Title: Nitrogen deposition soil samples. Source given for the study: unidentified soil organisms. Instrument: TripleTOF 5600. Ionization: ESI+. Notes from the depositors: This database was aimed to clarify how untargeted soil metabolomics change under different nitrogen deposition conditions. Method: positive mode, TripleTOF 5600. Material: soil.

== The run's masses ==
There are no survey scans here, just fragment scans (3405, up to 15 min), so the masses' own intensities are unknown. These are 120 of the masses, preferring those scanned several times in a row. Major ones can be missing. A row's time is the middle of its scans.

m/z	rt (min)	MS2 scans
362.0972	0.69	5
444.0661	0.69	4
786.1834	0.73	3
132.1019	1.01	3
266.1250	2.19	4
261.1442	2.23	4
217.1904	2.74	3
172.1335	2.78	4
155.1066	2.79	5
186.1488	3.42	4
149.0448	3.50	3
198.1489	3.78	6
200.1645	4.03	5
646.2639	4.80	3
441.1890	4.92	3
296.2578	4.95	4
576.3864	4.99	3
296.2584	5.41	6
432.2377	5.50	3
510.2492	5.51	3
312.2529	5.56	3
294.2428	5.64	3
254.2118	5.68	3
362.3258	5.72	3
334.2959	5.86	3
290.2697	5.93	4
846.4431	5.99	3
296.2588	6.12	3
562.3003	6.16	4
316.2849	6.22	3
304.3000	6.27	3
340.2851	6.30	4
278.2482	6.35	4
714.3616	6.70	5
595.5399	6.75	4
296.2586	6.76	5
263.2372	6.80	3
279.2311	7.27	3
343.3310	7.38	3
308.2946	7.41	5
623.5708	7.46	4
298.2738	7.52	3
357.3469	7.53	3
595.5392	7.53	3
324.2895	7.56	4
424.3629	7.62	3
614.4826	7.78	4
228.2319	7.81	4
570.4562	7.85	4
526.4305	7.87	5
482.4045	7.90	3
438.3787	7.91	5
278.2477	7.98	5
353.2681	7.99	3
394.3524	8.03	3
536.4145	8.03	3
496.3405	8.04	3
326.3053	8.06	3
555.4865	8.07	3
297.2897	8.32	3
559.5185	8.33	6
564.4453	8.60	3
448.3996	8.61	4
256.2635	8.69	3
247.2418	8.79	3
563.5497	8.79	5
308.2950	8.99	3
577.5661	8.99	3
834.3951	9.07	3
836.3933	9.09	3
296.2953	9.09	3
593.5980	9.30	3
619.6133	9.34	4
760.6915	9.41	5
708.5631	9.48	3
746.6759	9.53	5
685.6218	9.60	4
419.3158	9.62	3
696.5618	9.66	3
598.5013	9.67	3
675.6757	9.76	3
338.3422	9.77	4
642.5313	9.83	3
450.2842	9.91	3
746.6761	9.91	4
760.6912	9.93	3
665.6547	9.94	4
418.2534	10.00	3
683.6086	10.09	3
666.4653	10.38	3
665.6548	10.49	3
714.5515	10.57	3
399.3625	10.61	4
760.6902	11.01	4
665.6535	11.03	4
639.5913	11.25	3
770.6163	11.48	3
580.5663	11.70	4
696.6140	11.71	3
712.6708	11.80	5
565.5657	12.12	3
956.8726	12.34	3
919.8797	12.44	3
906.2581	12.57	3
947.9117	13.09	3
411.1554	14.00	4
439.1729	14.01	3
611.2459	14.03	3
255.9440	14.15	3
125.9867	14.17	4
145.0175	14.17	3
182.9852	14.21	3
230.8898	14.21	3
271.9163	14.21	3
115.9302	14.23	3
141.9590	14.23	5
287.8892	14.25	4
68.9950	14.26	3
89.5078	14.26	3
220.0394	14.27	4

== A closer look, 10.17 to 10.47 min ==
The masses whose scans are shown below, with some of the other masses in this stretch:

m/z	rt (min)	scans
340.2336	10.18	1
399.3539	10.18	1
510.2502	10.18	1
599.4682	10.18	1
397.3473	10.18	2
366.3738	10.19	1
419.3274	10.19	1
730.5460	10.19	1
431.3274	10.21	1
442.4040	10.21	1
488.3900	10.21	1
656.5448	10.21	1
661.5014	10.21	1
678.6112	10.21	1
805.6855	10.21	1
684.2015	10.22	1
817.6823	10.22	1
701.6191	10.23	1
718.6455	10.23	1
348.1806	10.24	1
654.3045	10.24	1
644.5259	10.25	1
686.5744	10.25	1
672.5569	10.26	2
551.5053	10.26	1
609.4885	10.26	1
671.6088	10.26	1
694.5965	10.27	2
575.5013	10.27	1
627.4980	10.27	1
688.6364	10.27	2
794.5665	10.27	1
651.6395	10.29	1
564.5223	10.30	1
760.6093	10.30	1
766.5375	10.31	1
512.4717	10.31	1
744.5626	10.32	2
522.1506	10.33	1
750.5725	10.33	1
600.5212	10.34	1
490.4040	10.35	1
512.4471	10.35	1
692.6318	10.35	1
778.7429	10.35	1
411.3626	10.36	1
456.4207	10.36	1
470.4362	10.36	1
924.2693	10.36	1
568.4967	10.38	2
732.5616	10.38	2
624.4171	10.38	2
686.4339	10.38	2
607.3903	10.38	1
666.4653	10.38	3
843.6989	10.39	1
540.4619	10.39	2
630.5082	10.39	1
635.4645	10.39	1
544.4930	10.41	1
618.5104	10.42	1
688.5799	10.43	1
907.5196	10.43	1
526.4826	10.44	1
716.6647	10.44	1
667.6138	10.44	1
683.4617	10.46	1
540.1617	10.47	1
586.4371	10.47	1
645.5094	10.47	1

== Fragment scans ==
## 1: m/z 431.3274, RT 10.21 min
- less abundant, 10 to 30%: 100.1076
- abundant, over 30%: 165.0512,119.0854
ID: Ion formula C29H44NaO+; adduct and structure open. Another ion of the same compound would help confirm this.

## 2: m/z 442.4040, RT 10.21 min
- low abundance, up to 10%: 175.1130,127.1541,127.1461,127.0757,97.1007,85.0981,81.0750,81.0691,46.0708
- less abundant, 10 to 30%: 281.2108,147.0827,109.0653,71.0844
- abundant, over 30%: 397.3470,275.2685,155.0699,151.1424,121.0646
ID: Neutral losses: C2H7N to 397.3470. Small ions: 97.1007 C7H13+, 71.0844 C5H11+.

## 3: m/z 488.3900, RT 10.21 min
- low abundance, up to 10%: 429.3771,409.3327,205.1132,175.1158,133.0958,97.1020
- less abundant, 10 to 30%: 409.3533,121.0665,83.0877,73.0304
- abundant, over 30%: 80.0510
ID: Ion formula probably C34H50NO+. This scan alone may not settle the call. Much of the strong signal is not assigned to this ion.

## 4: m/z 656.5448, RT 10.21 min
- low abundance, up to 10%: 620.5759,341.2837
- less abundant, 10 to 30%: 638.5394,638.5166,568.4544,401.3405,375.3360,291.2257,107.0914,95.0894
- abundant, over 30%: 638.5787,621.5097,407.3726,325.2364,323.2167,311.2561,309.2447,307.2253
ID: Ion formula probably C38H74NO7+. Confidence 0.56.
Peak formulas, by exact mass: 307.2253 C19H31O3+ | 311.2561 C19H35O3+ | 325.2364 C19H33O4+ | 341.2837 C24H37O+ | 568.4544 C33H62NO6+ (loss of C5H12O) | 621.5097 C38H69O6+ (loss of H2O + NH3) | 638.5394 C38H72NO6+ (loss of H2O)

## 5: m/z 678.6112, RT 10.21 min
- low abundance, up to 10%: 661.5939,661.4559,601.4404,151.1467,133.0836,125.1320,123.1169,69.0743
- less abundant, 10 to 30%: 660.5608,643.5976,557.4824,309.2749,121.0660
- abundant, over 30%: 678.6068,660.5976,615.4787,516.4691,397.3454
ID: Neutral losses: H2O to 660.5976. Small ions: 125.1320 C9H17+, 123.1169 C9H15+.

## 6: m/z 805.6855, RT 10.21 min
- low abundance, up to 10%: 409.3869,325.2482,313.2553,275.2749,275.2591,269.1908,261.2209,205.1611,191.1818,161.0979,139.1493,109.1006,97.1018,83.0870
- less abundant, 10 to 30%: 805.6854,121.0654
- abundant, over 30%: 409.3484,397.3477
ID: Small ions: 139.1493 C10H19+, 97.1018 C7H13+, 83.0870 C6H11+.

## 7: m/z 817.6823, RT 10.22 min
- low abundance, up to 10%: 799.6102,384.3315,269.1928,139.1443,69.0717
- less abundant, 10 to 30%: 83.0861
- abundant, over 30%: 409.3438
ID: Ion formula C58H89O2+; adduct and structure open. Confidence 0.93. Class: Steroids and steroid derivatives.
Peak formulas, by exact mass: 83.0861 C6H11+ | 409.3438 C29H45O+

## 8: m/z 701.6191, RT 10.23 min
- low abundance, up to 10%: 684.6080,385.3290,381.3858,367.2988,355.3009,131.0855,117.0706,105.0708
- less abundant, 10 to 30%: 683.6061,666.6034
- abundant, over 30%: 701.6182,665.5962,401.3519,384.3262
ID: [M+H]+ of C44H80N2O4; a weak lead is CCCCCCC(O)CCCCCCCCCCC(=O)NCc1cccc(CNC(=O)CCCCCCCCCCC(O)CCCCCC)c1 or something close to it. Confidence 0.55.
Peak formulas, by exact mass: 355.3009 C25H39O+ | 384.3262 C26H42NO+ | 401.3519 C26H45N2O+ | 665.5962 C44H77N2O2+ (loss of 2 H2O) | 683.6061 C44H79N2O3+ (loss of H2O) | 701.6182 C44H81N2O4+ precursor

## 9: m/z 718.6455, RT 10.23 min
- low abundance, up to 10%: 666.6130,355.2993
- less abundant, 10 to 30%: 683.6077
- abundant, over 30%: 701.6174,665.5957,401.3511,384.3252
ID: C44H84N3O4+; most likely C44H80N2O4 as [M+NH4]+. No structure assigned. Confidence 0.72.
Peak formulas, by exact mass: 355.2993 C25H39O+ | 401.3511 C26H45N2O+ | 665.5957 C44H77N2O2+ (loss of 2 H2O + NH3) | 683.6077 C44H79N2O3+ (loss of H2O + NH3) | 701.6174 C44H81N2O4+ (loss of NH3)

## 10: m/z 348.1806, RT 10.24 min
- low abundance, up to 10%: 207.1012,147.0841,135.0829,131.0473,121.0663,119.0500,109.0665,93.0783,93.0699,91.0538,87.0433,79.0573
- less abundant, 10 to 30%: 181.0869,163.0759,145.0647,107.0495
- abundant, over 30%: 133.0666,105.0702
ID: C19H26NO5+; most likely C19H22O5 as [M+NH4]+. No structure assigned. Confidence 0.74.
Candidates for C19H22O5 [M+NH4]+, with the chance of each: 0.13 OCC(O)COc1ccc(Cc2ccc(OCC3CO3)cc2)cc1 | 0.06 OCC(O)COc1ccccc1Cc1ccccc1OCC1CO1 | 0.05 OCC(O)COc1ccccc1Cc1ccc(OCC2CO2)cc1 | 0.76 something else
Peak formulas, by exact mass: 91.0538 C7H7+ | 105.0702 C8H9+ | 107.0495 C7H7O+ | 119.0500 C8H7O+ | 121.0663 C8H9O+ | 145.0647 C10H9O+ | 163.0759 C10H11O2+ | 181.0869 C10H13O3+ | 207.1012 C12H15O3+

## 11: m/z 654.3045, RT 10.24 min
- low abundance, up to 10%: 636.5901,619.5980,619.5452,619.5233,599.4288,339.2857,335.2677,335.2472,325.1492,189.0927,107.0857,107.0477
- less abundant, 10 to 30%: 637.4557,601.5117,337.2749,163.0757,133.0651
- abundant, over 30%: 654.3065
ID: Small ions: 107.0857 C8H11+.

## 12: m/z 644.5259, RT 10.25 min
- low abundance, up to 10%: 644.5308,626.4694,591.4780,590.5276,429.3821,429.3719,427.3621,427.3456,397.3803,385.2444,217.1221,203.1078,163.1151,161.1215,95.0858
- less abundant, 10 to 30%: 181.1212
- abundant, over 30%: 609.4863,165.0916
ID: C40H70NO5+; most likely C40H66O5 as [M+NH4]+. No structure assigned. Confidence 0.86. Class: Prenol lipids.
Peak formulas, by exact mass: 165.0916 C10H13O2+ | 181.1212 C11H17O2+ | 203.1078 C13H15O2+ | 397.3803 C29H49+ | 429.3719 C29H49O2+ | 591.4780 C40H63O3+ (loss of 2 H2O + NH3) | 609.4863 C40H65O4+ (loss of H2O + NH3) | 644.5308 C40H70NO5+ precursor

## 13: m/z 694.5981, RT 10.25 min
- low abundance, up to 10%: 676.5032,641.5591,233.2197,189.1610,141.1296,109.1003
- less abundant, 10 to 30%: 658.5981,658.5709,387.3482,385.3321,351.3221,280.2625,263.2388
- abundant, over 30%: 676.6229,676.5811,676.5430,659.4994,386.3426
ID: Ion formula probably C42H80NO6+.

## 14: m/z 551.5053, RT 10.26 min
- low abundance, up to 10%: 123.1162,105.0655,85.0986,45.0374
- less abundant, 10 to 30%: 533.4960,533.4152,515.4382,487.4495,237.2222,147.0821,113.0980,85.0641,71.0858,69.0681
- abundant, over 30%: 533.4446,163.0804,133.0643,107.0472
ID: Ion formula probably C35H67O4+. Another ion of the same compound would help confirm this.

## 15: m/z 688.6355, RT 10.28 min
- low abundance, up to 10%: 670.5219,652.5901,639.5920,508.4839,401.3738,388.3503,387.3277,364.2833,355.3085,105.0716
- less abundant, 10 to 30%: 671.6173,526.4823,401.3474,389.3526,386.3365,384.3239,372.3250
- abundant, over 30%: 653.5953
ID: Neutral losses: H2O + NH3 to 653.5953. Ranked ion formulas (unconfirmed): C43H82N3O3+, score 0.42.

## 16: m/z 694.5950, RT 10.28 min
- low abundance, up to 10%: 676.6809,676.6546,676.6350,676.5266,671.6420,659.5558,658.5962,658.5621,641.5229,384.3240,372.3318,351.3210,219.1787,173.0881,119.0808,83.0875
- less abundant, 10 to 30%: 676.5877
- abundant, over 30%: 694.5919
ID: Ion formula probably C42H80NO6+. This scan alone may not settle the call.

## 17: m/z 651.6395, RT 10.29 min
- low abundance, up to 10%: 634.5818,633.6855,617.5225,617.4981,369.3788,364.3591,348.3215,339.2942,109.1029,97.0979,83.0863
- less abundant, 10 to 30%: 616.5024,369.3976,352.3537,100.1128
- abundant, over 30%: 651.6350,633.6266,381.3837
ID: C41H83N2O3+; most likely C41H82N2O3 as [M+H]+. No structure assigned. Confidence 0.93.
Peak formulas, by exact mass: 100.1128 C6H14N+ | 364.3591 C24H46NO+ | 381.3837 C24H49N2O+ | 633.6266 C41H81N2O2+ (loss of H2O) | 651.6350 C41H83N2O3+ precursor

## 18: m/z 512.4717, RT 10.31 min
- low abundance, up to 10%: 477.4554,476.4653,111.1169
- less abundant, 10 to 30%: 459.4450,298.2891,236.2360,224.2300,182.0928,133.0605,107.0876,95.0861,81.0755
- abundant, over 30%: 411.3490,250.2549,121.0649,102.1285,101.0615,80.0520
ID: Small ions: 111.1169 C8H15+, 102.1285 C6H16N+, 95.0861 C7H11+. Ranked ion formulas (unconfirmed): C31H62NO4+, score 0.16.

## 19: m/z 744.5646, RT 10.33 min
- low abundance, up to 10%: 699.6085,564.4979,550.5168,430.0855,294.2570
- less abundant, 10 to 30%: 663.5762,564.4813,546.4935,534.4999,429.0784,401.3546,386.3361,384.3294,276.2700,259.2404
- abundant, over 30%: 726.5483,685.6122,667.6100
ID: C41H78NO10+; most likely C41H77NO10 as [M+H]+. No structure assigned. Confidence 0.85.
Peak formulas, by exact mass: 259.2404 C19H31+ | 276.2700 C19H34N+ | 384.3294 C26H42NO+ | 550.5168 C35H68NO3+ | 564.4979 C35H66NO4+ | 726.5483 C41H76NO9+ (loss of H2O)

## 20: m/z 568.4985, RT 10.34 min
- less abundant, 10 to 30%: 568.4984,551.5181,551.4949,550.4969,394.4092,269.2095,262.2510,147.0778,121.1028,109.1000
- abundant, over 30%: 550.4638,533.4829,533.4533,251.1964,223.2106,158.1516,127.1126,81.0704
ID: A weak lead: Cer 34:2;O4, C34H65NO5, [M+H]+. This scan alone may not settle the call. Confidence 0.69.
Peak formulas, by exact mass: 81.0704 C6H9+ | 109.1000 C8H13+ | 127.1126 C8H15O+ | 262.2510 C18H32N+ | 269.2095 C16H29O3+ | 533.4533 C34H61O4+ (loss of H2O + NH3) | 568.4984 C34H66NO5+ precursor

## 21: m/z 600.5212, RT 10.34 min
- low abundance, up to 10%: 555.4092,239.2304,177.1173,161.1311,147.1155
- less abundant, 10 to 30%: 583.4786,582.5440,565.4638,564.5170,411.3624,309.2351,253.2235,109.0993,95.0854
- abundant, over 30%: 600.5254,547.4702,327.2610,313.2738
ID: Ion formula probably C35H70NO6+. Confidence 0.56.
Peak formulas, by exact mass: 95.0854 C7H11+ | 147.1155 C11H15+ | 161.1311 C12H17+ | 313.2738 C19H37O3+ | 547.4702 C35H63O4+ (loss of 2 H2O + NH3) | 600.5254 C35H70NO6+ precursor

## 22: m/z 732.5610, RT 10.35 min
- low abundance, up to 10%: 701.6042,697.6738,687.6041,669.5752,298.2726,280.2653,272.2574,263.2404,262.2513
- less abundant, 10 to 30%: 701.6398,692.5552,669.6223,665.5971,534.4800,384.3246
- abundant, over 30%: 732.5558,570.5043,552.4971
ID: A weak lead: HexCer 34:1;O4, C40H77NO10, [M+H]+. Confidence 0.51.
Peak formulas, by exact mass: 262.2513 C18H32N+ | 272.2574 C16H34NO2+ | 280.2653 C18H34NO+ | 298.2726 C18H36NO2+ | 384.3246 C26H42NO+ | 552.4971 C34H66NO4+ | 570.5043 C34H68NO5+ | 732.5558 C40H78NO10+ precursor

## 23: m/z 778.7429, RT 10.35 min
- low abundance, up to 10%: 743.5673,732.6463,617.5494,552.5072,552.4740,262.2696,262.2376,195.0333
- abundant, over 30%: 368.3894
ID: Ion formula probably C53H96NO2+. Confidence 0.63.
Peak formulas, by exact mass: 368.3894 C24H50NO+ | 552.4740 C37H62NO2+

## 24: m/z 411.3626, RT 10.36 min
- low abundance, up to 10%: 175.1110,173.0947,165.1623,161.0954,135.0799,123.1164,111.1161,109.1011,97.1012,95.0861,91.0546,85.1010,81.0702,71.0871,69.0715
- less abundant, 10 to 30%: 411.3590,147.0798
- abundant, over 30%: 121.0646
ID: Ion formula C29H47O+; adduct and structure open. Confidence 1.00.
Candidates for C29H46O [M+H]+, with the chance of each: 0.40 stigmast-1,4-dien-3-one, CCC(CCC(C)C1CCC2C3CCC4=CC(=O)C=CC4(C)C3CCC12C)C(C)C | 0.04 5DFB5B8A-B23B-476A-A16D-E3081D5A7195, CCC(CCC(C)C1CCC2C3CCC4=CC=CC(=O)C4(C)C3CCC12C)C(C)C | 0.56 something else
Peak formulas, by exact mass: 81.0702 C6H9+ | 95.0861 C7H11+ | 97.1012 C7H13+ | 109.1011 C8H13+ | 121.0646 C8H9O+ | 123.1164 C9H15+ | 135.0799 C9H11O+ | 147.0798 C10H11O+ | 161.0954 C11H13O+ | 175.1110 C12H15O+ | 411.3590 C29H47O+ precursor

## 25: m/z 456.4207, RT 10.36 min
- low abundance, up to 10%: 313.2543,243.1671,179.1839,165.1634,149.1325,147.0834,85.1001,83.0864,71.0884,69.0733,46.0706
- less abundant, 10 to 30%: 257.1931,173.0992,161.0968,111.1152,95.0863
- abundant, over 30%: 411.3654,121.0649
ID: Ion formula C31H54NO+; adduct and structure open. Confidence 0.97.
Peak formulas, by exact mass: 83.0864 C6H11+ | 85.1001 C6H13+ | 95.0863 C7H11+ | 111.1152 C8H15+ | 121.0649 C8H9O+ | 149.1325 C11H17+ | 161.0968 C11H13O+ | 165.1634 C12H21+ | 313.2543 C22H33O+ | 411.3654 C29H47O+ (loss of C2H7N)

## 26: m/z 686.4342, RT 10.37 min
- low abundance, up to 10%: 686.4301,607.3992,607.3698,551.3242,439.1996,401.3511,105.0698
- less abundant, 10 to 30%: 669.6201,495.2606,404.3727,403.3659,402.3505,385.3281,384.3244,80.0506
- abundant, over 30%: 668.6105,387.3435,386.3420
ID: Small ions: 105.0698 C8H9+, 80.0506 C5H6N+.

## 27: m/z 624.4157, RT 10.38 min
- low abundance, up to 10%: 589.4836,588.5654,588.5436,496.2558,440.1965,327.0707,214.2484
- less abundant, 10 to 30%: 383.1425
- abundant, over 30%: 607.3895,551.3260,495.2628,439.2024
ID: Ion formula probably C38H59NO4P+. Confidence 0.64.
Candidates for C38H55O4P [M+NH4]+, with the chance of each: 0.15 CC(C)(C)c1ccc(OP(=O)(Oc2ccc(C(C)(C)C)cc2C(C)(C)C)Oc2ccc(C(C)(C)C)cc2C(C)(C)C)cc1 (in silico) | 0.85 something else
Peak formulas, by exact mass: 383.1425 C22H24O4P+ | 439.2024 C26H32O4P+ | 495.2628 C30H40O4P+ | 551.3260 C34H48O4P+ (loss of C4H11N) | 607.3895 C38H56O4P+ (loss of NH3)

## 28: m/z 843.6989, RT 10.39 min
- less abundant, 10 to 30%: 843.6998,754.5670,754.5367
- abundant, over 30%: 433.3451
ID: Ion formula C58H92NaO2+; adduct and structure open. Another ion of the same compound would help confirm this. Confidence 0.97.

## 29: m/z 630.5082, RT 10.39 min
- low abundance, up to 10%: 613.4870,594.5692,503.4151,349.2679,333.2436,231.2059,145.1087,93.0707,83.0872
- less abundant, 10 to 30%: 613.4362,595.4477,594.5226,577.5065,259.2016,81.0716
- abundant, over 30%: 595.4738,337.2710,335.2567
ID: Ion formula C39H68NO5+; adduct and structure open. Confidence 0.99.
Peak formulas, by exact mass: 93.0707 C7H9+ | 333.2436 C21H33O3+ | 335.2567 C21H35O3+ | 337.2710 C21H37O3+ | 595.4738 C39H63O4+ (loss of H2O + NH3) | 613.4870 C39H65O5+ (loss of NH3)

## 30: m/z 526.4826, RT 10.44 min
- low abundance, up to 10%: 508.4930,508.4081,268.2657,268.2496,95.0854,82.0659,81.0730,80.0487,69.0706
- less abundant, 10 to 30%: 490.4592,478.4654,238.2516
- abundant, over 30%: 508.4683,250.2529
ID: Ion formula C32H64NO4+; adduct and structure open. Confidence 1.00.
Peak formulas, by exact mass: 80.0487 C5H6N+ | 238.2516 C16H32N+ | 250.2529 C17H32N+ | 478.4654 C31H60NO2+ (loss of CH4O2) | 490.4592 C32H60NO2+ (loss of 2 H2O) | 508.4683 C32H62NO3+ (loss of H2O)

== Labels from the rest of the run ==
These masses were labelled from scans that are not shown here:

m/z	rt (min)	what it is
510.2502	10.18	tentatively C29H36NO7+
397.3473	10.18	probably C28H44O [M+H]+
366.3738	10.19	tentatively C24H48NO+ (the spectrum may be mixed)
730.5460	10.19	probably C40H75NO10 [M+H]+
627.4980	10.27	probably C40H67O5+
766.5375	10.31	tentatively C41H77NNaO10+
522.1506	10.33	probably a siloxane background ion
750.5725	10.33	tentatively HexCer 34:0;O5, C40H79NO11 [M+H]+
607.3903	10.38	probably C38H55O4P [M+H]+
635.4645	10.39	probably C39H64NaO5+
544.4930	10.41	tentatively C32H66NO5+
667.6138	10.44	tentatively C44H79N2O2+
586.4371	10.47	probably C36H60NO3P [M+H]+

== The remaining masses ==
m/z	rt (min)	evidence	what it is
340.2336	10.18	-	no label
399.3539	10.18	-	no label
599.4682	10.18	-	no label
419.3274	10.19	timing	probably [M+Na]+ of the molecule that gives 397.3473 (C28H44O)
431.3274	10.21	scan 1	probably C29H44NaO+
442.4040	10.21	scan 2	no label
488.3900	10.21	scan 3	tentatively C34H50NO+ (the spectrum may be mixed)
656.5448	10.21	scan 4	tentatively C38H74NO7+
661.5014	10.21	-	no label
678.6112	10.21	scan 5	no label
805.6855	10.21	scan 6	no label
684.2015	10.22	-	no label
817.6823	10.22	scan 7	C58H89O2+
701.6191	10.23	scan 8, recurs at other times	tentatively CCCCCCC(O)CCCCCCCCCCC(=O)NCc1cccc(CNC(=O)CCCCCCCCCCC(O)CCCCCC)c1 or an isomer, C44H80N2O4 [M+H]+, usually a lab contaminant (perhaps background, or a peak's tail)
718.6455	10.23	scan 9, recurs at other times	probably C44H80N2O4 [M+NH4]+ (perhaps background, or a peak's tail)
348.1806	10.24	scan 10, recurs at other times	probably C19H22O5 [M+NH4]+ (perhaps background, or a peak's tail)
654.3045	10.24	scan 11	no label
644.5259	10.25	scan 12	probably C40H66O5 [M+NH4]+
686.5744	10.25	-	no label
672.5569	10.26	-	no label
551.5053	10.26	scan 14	tentatively C35H67O4+
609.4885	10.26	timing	probably [M+H-H2O]+ of the molecule that gives 644.5259 (C40H66O5)
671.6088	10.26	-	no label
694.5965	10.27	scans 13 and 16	tentatively C42H80NO6+
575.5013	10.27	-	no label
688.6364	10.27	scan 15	no label
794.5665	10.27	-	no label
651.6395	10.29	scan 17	probably C41H82N2O3 [M+H]+
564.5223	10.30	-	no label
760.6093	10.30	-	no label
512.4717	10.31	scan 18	no label
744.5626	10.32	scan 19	probably C41H77NO10 [M+H]+
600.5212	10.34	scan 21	tentatively C35H70NO6+
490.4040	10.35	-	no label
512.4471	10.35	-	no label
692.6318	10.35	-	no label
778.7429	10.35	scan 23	tentatively C53H96NO2+
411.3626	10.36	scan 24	C29H47O+
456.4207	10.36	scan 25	C31H54NO+
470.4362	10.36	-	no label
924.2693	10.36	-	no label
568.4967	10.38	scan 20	tentatively Cer 34:2;O4, C34H65NO5 [M+H]+
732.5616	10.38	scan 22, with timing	tentatively HexCer 34:1;O4, C40H77NO10 [M+H]+, though it may just be [M+H-H2O]+ of the molecule that gives 750.5725 (tentatively HexCer 34:0;O5)
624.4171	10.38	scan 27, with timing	probably [M+NH4]+ of the molecule that gives 607.3903 (C38H55O4P)
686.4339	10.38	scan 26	no label
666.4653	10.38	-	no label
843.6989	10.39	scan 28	probably C58H92NaO2+
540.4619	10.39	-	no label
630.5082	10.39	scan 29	C39H68NO5+
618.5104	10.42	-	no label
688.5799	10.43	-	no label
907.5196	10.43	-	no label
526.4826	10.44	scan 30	C32H64NO4+
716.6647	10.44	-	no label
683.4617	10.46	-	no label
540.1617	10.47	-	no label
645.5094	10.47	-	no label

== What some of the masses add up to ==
- At 10.18 min, 2 masses probably come from one molecule, C28H44O: 397.3473 [M+H]+ and 419.3274 [M+Na]+.
- At 10.25 min, 2 masses probably come from one molecule, C40H66O5: 644.5259 [M+NH4]+ and 609.4885 [M+H-H2O]+.
- At 10.38 min, 2 masses probably come from one molecule, C38H55O4P: 607.3903 [M+H]+ and 624.4171 [M+NH4]+.